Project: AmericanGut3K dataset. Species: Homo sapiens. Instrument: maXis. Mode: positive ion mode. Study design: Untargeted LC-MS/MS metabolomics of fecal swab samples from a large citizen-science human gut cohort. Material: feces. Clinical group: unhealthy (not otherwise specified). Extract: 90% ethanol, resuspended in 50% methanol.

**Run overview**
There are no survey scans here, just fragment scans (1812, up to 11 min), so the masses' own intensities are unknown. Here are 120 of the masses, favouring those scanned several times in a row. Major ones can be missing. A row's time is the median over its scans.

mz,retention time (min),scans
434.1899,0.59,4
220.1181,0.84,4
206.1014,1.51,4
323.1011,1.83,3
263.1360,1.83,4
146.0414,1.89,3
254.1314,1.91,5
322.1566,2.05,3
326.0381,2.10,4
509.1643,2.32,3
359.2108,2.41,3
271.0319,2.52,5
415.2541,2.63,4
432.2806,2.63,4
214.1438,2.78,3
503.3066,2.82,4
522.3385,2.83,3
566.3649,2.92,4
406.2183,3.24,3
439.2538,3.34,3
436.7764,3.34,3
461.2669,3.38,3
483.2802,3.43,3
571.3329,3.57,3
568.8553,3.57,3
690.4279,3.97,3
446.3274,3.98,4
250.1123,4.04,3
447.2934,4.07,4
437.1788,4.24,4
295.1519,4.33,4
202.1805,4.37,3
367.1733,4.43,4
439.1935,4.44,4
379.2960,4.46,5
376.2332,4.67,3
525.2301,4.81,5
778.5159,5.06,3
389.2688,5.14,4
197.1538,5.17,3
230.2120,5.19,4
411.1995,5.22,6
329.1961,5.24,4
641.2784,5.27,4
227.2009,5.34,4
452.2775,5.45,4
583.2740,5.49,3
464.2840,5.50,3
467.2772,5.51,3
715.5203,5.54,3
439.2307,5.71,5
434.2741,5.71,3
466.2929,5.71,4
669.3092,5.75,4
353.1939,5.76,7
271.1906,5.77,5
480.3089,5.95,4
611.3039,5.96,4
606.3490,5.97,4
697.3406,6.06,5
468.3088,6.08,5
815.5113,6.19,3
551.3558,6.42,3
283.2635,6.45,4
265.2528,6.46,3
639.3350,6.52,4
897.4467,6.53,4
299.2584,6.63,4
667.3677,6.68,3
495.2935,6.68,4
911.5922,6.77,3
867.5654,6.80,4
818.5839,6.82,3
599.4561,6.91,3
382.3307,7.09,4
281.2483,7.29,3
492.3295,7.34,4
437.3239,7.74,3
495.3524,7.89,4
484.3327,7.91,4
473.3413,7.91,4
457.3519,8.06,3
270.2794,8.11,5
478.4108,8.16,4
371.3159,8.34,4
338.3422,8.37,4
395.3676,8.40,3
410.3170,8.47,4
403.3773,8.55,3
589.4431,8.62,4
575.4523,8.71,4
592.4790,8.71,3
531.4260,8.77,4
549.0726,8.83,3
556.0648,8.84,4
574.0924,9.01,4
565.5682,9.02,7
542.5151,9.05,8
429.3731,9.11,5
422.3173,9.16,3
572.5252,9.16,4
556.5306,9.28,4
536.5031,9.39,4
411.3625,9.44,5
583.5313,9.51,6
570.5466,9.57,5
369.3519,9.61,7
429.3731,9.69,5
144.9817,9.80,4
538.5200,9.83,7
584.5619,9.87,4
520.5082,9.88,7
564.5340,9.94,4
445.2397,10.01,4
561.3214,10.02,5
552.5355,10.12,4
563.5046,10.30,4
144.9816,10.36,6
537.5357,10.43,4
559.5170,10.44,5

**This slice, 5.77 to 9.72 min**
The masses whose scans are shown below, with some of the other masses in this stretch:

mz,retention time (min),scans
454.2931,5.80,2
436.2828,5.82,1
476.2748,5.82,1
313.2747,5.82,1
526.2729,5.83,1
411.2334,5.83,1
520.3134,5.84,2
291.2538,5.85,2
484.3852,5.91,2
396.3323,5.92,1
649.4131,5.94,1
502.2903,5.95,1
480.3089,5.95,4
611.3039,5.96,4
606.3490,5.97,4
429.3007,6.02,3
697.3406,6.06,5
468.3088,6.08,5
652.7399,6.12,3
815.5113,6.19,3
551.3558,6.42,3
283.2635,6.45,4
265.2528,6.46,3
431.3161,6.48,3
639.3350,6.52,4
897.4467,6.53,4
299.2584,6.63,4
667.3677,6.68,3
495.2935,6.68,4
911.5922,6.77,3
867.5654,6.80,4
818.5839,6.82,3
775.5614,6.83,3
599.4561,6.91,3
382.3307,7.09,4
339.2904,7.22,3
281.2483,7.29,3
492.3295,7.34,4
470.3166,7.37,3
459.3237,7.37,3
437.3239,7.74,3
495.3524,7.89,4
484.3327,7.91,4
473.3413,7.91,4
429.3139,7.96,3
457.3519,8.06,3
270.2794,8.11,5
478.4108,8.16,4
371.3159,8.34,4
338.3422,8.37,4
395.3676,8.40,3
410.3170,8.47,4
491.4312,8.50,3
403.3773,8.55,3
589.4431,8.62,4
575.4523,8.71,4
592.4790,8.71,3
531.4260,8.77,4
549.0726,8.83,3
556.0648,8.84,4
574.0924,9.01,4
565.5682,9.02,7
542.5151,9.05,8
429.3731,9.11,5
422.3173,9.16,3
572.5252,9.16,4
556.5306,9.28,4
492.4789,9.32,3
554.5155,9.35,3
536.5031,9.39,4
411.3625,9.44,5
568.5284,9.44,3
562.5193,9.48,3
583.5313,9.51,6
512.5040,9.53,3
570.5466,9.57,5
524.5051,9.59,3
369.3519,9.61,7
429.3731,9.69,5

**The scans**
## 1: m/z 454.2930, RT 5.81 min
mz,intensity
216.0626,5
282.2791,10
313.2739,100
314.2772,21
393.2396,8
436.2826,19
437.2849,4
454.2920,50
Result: lysophosphatidylethanolamine; LPE 16:0; C21H44NO7P; [M+H]+.
Assigned peaks: 216.0626: C5H15NO6P+ | 282.2791: C18H36NO+ | 313.2739: C19H37O3+ | 393.2396: C19H38O6P+ (C2H7NO lost) | 436.2826: C21H43NO6P+ (H2O lost) | 454.2920: precursor

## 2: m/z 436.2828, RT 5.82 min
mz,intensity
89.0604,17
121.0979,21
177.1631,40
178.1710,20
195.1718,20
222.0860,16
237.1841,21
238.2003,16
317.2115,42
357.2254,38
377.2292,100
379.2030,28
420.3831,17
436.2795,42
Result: Best ion formula, uncertain: C21H43NO6P+. A better scan would help confirm this.

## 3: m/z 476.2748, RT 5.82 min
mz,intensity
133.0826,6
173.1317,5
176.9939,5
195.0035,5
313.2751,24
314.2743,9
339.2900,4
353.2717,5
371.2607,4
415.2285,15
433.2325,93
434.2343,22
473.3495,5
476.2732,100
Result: Elutes with scan 1, and together they fit one molecule, C21H44NO7P, as [M+H]+ there and [M+Na]+ here. Likely the lipid LPE 16:0 (C21H44NO7P, [M+Na]+).
Assigned peaks: 173.1317: C13H17+ | 195.0035: C3H9NaO6P+ | 433.2325: C19H39NaO7P+ (C2H5N lost) | 476.2732: precursor

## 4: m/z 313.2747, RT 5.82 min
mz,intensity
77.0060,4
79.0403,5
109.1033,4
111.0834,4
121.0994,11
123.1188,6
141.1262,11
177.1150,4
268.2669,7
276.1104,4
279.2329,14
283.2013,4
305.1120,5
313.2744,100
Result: Best ion formula, uncertain: C19H37O3+. A better scan would help confirm this.

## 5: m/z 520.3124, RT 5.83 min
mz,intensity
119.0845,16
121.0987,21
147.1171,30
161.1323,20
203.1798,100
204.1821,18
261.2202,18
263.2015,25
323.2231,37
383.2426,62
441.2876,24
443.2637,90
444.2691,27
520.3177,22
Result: Ion formula C25H46NO10+; adduct and structure open. A better scan would help confirm this.
Assigned peaks: 119.0845: C9H11+ | 147.1171: C11H15+ | 161.1323: C12H17+ | 203.1798: C15H23+ | 261.2202: C18H29O+ | 323.2231: C22H29NO+• | 383.2426: C21H35O6+ | 443.2637: C23H39O8+ (C2H7NO2 lost)

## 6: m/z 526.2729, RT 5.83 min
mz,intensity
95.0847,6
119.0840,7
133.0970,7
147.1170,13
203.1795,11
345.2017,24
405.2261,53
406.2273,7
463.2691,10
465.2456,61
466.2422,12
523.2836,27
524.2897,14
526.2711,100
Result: Fragments with one fitting formula: 147.1170 C11H15+, 133.0970 C5H13N2O2+.

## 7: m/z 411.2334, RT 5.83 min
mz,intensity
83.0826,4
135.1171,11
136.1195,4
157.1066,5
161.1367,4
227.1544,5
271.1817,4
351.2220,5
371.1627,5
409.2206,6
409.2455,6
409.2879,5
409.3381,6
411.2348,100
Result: Fragments with one fitting formula: 135.1171 C10H15+.

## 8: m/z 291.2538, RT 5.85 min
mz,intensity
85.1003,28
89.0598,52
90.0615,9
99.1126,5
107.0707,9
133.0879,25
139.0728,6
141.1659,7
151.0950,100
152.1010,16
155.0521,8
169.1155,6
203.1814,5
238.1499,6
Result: Ion formula C16H35O4+; adduct and structure open. A better scan would help confirm this. Some main peaks are unassigned, so the spectrum may be mixed.

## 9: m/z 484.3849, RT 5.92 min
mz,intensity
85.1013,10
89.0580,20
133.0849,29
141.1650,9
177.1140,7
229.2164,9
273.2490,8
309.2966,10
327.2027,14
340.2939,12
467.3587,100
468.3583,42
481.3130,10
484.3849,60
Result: Best ion formula, uncertain: C24H54NO8+. A better scan would help confirm this.
Ranked candidates for C24H50O8 [M+NH4]+: CCCCCCCCCCOCCOCCOCCOCCOCCOCCOCCO: 24% | not listed: 76%
Assigned peaks: 85.1013: C6H13+ | 133.0849: C6H13O3+ | 229.2164: C14H29O2+ | 467.3587: C24H51O8+ (NH3 lost) | 484.3849: precursor

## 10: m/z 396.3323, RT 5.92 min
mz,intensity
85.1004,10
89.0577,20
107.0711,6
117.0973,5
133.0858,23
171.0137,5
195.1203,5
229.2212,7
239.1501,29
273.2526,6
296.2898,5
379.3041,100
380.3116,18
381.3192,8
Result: Tentatively 2-[2-[2-[2-(2-decoxyethoxy)ethoxy]ethoxy]ethoxy]ethanol, CCCCCCCCCCOCCOCCOCCOCCOCCO or a related isomer (C20H42O6, [M+NH4]+). Class: Organooxygen compounds. A better scan would help confirm this.
Assigned peaks: 85.1004: C6H13+ | 107.0711: C4H11O3+ | 133.0858: C6H13O3+ | 379.3041: C20H43O6+ (NH3 lost)

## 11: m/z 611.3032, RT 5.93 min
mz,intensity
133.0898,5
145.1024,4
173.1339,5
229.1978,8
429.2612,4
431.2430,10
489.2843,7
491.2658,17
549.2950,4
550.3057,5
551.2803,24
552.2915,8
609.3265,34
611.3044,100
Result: Best ion formula, uncertain: C29H48NaO12+. A better scan would help confirm this.

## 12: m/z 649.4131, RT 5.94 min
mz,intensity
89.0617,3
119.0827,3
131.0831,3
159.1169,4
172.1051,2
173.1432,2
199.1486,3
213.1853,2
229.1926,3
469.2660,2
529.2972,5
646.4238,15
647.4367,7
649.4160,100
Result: Ion formula C31H62NaO12+; adduct and structure open. Another ion of the same compound would help confirm this.

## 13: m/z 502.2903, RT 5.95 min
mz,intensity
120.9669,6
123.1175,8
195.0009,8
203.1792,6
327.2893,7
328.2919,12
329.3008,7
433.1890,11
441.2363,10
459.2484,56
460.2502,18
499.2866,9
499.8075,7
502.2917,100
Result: Likely the lipid LPE 18:1 (C23H46NO7P, [M+Na]+).
Assigned peaks: 123.1175: C9H15+ | 203.1792: C15H23+ | 327.2893: C20H39O3+ | 441.2363: C21H39NaO6P+ (C2H7NO lost) | 459.2484: C21H41NaO7P+ (C2H5N lost) | 502.2917: precursor

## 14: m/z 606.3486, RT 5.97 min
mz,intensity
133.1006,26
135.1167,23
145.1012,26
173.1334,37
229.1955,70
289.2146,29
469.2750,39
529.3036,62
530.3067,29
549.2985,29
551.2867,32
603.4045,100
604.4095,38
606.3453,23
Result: Best ion formula, uncertain: C29H52NO12+. Another ion of the same compound would help confirm this.

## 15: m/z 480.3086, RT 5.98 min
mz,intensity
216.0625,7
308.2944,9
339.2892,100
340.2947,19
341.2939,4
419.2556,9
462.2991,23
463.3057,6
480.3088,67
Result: Appears at about the same time as scan 13, and together they fit one molecule, C23H46NO7P, as [M+Na]+ there and [M+H]+ here. Fragments are those of a lysophosphatidylethanolamine. Mass fits LPE 18:1, C23H46NO7P, as [M+H]+.
Assigned peaks: 216.0625: C5H15NO6P+ | 308.2944: C20H38NO+ | 339.2892: C21H39O3+ | 419.2556: C21H40O6P+ (C2H7NO lost) | 480.3088: precursor

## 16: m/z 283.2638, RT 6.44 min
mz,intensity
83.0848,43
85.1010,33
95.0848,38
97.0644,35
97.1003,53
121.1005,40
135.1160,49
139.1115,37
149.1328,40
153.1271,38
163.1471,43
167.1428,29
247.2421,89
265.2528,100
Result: Ion formula C18H35O2+; adduct and structure open.
Assigned peaks: 83.0848: C6H11+ | 85.1010: C6H13+ | 95.0848: C7H11+ | 97.0644: C6H9O+ | 97.1003: C7H13+ | 121.1005: C9H13+ | 135.1160: C10H15+ | 139.1115: C9H15O+ | 149.1328: C11H17+ | 153.1271: C10H17O+ | 167.1428: C11H19O+ | 247.2421: C18H31+ (2 H2O lost) | 265.2528: C18H33O+ (H2O lost)

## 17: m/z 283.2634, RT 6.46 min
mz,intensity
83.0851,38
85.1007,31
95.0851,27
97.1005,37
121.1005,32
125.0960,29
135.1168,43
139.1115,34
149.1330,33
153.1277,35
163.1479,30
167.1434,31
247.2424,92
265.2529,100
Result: Ion formula C18H35O2+; adduct and structure open.
Assigned peaks: 83.0851: C6H11+ | 85.1007: C6H13+ | 95.0851: C7H11+ | 97.1005: C7H13+ | 121.1005: C9H13+ | 125.0960: C8H13O+ | 135.1168: C10H15+ | 139.1115: C9H15O+ | 149.1330: C11H17+ | 153.1277: C10H17O+ | 167.1434: C11H19O+ | 247.2424: C18H31+ (2 H2O lost) | 265.2529: C18H33O+ (H2O lost)

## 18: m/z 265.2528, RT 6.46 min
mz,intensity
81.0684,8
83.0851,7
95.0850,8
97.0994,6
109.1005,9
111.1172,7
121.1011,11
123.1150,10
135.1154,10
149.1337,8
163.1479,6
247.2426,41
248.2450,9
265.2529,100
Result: Ion formula C18H33O+; adduct and structure open.
Assigned peaks: 83.0851: C6H11+ | 95.0850: C7H11+ | 109.1005: C8H13+ | 111.1172: C8H15+ | 121.1011: C9H13+ | 163.1479: C12H19+ | 247.2426: C18H31+ (H2O lost) | 265.2529: precursor

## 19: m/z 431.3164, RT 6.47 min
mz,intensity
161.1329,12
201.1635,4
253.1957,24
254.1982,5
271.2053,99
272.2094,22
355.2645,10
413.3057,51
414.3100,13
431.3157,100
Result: Likely formula C27H42O4 ([M+H]+, ion C27H43O4+). Class: Steroids and steroid derivatives.
Assigned peaks: 161.1329: C12H17+ | 201.1635: C15H21+ | 253.1957: C19H25+ | 271.2053: C19H27O+ | 413.3057: C27H41O3+ (H2O lost) | 431.3157: precursor

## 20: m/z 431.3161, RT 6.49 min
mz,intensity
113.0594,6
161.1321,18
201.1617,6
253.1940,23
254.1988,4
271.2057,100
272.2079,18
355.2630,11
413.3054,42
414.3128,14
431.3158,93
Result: Ion formula C27H43O4+; adduct and structure open. Class: Steroids and steroid derivatives.
Assigned peaks: 113.0594: C6H9O2+ | 161.1321: C12H17+ | 253.1940: C19H25+ | 271.2057: C19H27O+ | 355.2630: C24H35O2+ (C3H8O2 lost) | 413.3054: C27H41O3+ (H2O lost) | 414.3128: C27H42O3+• | 431.3158: precursor

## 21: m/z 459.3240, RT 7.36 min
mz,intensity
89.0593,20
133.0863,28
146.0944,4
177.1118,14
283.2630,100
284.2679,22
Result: Ion formula C30H44NaO2+; adduct and structure open. Another ion of the same compound would help confirm this.
Assigned peaks: 283.2630: C18H35O2+

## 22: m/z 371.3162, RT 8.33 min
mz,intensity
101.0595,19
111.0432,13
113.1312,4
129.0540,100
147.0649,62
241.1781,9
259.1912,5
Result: Putatively Di(2-ethylhexyl) adipate (C22H42O4, [M+H]+): CCCCC(CC)COC(=O)CCCCC(=O)OCC(CC)CCCC. Belongs to Fatty Acyls.
Assigned peaks: 101.0595: C5H9O2+ | 111.0432: C6H7O2+ | 129.0540: C6H9O3+ | 147.0649: C6H11O4+

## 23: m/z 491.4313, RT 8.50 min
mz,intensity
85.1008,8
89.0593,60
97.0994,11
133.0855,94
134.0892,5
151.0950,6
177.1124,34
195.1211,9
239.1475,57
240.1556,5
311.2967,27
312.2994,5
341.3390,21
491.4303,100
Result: Likely formula C28H58O6 ([M+H]+, ion C28H59O6+). Class: Organooxygen compounds.
Ranked candidates for C28H58O6 [M+H]+: 2-[2-[2-[2-(2-octadecoxyethoxy)ethoxy]ethoxy]ethoxy]ethanol, CCCCCCCCCCCCCCCCCCOCCOCCOCCOCCOCCO: 46% | not listed: 54%
Assigned peaks: 85.1008: C6H13+ | 491.4303: precursor

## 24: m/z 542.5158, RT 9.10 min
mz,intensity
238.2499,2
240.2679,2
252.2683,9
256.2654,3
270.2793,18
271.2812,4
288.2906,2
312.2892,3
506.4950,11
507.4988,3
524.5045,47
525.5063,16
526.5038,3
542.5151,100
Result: Likely formula C33H67NO4 ([M+H]+, ion C33H68NO4+). Class: Sphingolipids.
Assigned peaks: 240.2679: C16H34N+ | 252.2683: C17H34N+ | 270.2793: C17H36NO+ | 312.2892: C19H38NO2+ | 524.5045: C33H66NO3+ (H2O lost) | 542.5151: precursor

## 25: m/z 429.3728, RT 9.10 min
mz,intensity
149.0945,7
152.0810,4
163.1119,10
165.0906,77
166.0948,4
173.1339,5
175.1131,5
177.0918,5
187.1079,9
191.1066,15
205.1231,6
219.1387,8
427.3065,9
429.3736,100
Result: Ion formula C29H49O2+; adduct and structure open.
Assigned peaks: 163.1119: C11H15O+ | 165.0906: C10H13O2+ | 191.1066: C12H15O2+ | 429.3736: precursor

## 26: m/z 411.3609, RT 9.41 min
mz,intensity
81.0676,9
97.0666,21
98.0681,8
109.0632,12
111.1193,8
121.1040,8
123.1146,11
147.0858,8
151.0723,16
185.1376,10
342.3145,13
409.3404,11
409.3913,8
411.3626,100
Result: Best ion formula, uncertain: C29H47O+. A better scan would help confirm this.

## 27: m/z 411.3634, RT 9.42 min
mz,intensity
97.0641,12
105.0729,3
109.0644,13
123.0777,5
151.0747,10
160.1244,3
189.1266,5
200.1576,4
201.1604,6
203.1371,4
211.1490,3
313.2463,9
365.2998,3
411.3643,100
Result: Fragments with one fitting formula: 109.0644 C7H9O+.

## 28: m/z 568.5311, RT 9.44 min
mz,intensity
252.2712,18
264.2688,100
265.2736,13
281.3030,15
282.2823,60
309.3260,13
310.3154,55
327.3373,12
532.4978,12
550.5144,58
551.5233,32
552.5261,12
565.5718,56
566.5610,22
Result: Best ion formula, uncertain: C35H70NO4+. A better scan would help confirm this. Some main peaks are unassigned, so the spectrum may be mixed.

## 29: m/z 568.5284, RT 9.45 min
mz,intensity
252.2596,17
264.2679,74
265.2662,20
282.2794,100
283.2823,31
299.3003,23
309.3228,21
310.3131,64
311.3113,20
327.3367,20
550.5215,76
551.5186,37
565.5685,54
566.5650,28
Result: Best ion formula, uncertain: C35H70NO4+. A better scan would help confirm this.

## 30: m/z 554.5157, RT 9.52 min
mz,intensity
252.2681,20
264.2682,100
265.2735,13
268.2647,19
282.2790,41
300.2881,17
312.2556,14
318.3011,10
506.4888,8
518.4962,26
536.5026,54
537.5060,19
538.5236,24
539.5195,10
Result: Likely the lipid Cer 34:1;O3 (C34H67NO4, [M+H]+). A better scan would help confirm this.
Assigned peaks: 252.2681: C17H34N+ | 264.2682: C18H34N+ | 282.2790: C18H36NO+ | 536.5026: C34H66NO3+ (H2O lost)

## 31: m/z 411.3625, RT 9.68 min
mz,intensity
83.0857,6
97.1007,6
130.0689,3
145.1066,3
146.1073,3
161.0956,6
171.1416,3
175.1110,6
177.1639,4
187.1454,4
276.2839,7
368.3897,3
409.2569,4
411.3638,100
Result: Best ion formula, uncertain: C29H47O+. A better scan would help confirm this.

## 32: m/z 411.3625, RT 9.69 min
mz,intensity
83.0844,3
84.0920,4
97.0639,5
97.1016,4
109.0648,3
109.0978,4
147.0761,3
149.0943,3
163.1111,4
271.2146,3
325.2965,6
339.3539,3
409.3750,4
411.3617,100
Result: Best ion formula, uncertain: C29H47O+. A better scan would help confirm this.

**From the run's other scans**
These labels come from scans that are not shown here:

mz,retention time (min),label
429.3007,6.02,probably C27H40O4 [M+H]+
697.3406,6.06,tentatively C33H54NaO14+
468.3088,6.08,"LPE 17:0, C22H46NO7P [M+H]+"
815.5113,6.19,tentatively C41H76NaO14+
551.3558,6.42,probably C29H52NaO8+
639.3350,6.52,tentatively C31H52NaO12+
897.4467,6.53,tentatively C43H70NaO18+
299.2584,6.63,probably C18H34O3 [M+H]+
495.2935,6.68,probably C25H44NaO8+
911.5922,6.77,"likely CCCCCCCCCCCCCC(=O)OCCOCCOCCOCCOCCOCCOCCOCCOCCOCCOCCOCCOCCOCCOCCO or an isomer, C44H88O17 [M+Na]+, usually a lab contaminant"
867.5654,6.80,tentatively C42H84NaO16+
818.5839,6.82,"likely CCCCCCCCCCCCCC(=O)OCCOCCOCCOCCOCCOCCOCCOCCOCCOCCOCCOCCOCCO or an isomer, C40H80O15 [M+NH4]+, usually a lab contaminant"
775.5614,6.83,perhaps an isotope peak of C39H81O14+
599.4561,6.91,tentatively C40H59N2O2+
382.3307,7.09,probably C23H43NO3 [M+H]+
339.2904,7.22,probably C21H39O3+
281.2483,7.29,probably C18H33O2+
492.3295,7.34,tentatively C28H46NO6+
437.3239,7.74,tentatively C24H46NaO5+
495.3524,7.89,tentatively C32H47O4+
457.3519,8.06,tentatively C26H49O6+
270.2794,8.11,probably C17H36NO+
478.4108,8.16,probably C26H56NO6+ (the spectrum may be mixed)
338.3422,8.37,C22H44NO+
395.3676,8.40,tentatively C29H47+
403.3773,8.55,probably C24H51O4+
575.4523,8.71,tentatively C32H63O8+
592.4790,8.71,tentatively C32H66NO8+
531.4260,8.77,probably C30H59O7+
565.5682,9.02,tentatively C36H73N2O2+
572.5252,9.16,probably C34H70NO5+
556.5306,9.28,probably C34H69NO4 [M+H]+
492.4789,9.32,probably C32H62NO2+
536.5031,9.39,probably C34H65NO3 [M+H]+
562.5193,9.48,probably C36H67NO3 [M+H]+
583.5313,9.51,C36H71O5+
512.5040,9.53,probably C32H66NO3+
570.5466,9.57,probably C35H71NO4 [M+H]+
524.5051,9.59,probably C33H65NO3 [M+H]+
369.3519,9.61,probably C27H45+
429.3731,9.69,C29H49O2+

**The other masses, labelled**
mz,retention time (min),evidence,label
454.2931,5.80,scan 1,"LPE 16:0, C21H44NO7P [M+H]+"
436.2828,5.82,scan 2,tentatively C21H43NO6P+
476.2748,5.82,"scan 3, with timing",probably [M+Na]+ of the molecule that gives 454.2931 (LPE 16:0)
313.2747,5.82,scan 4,tentatively C19H37O3+
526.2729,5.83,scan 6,no label
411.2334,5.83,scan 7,no label
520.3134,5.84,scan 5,probably C25H46NO10+
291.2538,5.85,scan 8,probably C16H35O4+ (the spectrum may be mixed)
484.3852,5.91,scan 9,tentatively C24H54NO8+
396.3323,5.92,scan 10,"tentatively 2-[2-[2-[2-(2-decoxyethoxy)ethoxy]ethoxy]ethoxy]ethanol or an isomer, C20H42O6 [M+NH4]+, usually a lab contaminant"
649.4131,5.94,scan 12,probably C31H62NaO12+
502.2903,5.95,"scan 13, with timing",probably [M+Na]+ of the molecule that gives 480.3089 (LPE 18:1)
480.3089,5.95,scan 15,"LPE 18:1, C23H46NO7P [M+H]+"
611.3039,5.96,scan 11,tentatively C29H48NaO12+
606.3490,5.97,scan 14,tentatively C29H52NO12+
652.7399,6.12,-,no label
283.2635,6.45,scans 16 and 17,C18H35O2+
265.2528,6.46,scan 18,C18H33O+
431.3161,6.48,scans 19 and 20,probably C27H42O4 [M+H]+
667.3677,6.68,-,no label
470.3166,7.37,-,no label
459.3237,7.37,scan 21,"probably C30H44NaO2+, in a PEG-type series, so probably a contaminant"
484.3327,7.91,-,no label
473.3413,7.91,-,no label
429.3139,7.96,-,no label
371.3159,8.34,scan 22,"putatively Di(2-ethylhexyl) adipate, C22H42O4 [M+H]+, usually a lab contaminant"
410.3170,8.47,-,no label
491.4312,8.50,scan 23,probably C28H58O6 [M+H]+
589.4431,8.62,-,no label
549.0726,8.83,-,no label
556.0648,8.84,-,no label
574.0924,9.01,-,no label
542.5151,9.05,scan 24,probably C33H67NO4 [M+H]+
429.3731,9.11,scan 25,C29H49O2+
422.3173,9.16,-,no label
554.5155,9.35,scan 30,"likely Cer 34:1;O3, C34H67NO4 [M+H]+"
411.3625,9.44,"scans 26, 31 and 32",tentatively C29H47O+
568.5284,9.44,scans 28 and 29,tentatively C35H70NO4+ (the spectrum may be mixed)

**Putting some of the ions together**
- At 5.80 min, 2 masses probably come from one molecule, LPE 16:0 (C21H44NO7P): 454.2931 [M+H]+ and 476.2748 [M+Na]+.
- At 5.95 min, 2 masses probably come from one molecule, LPE 18:1 (C23H46NO7P): 480.3089 [M+H]+ and 502.2903 [M+Na]+.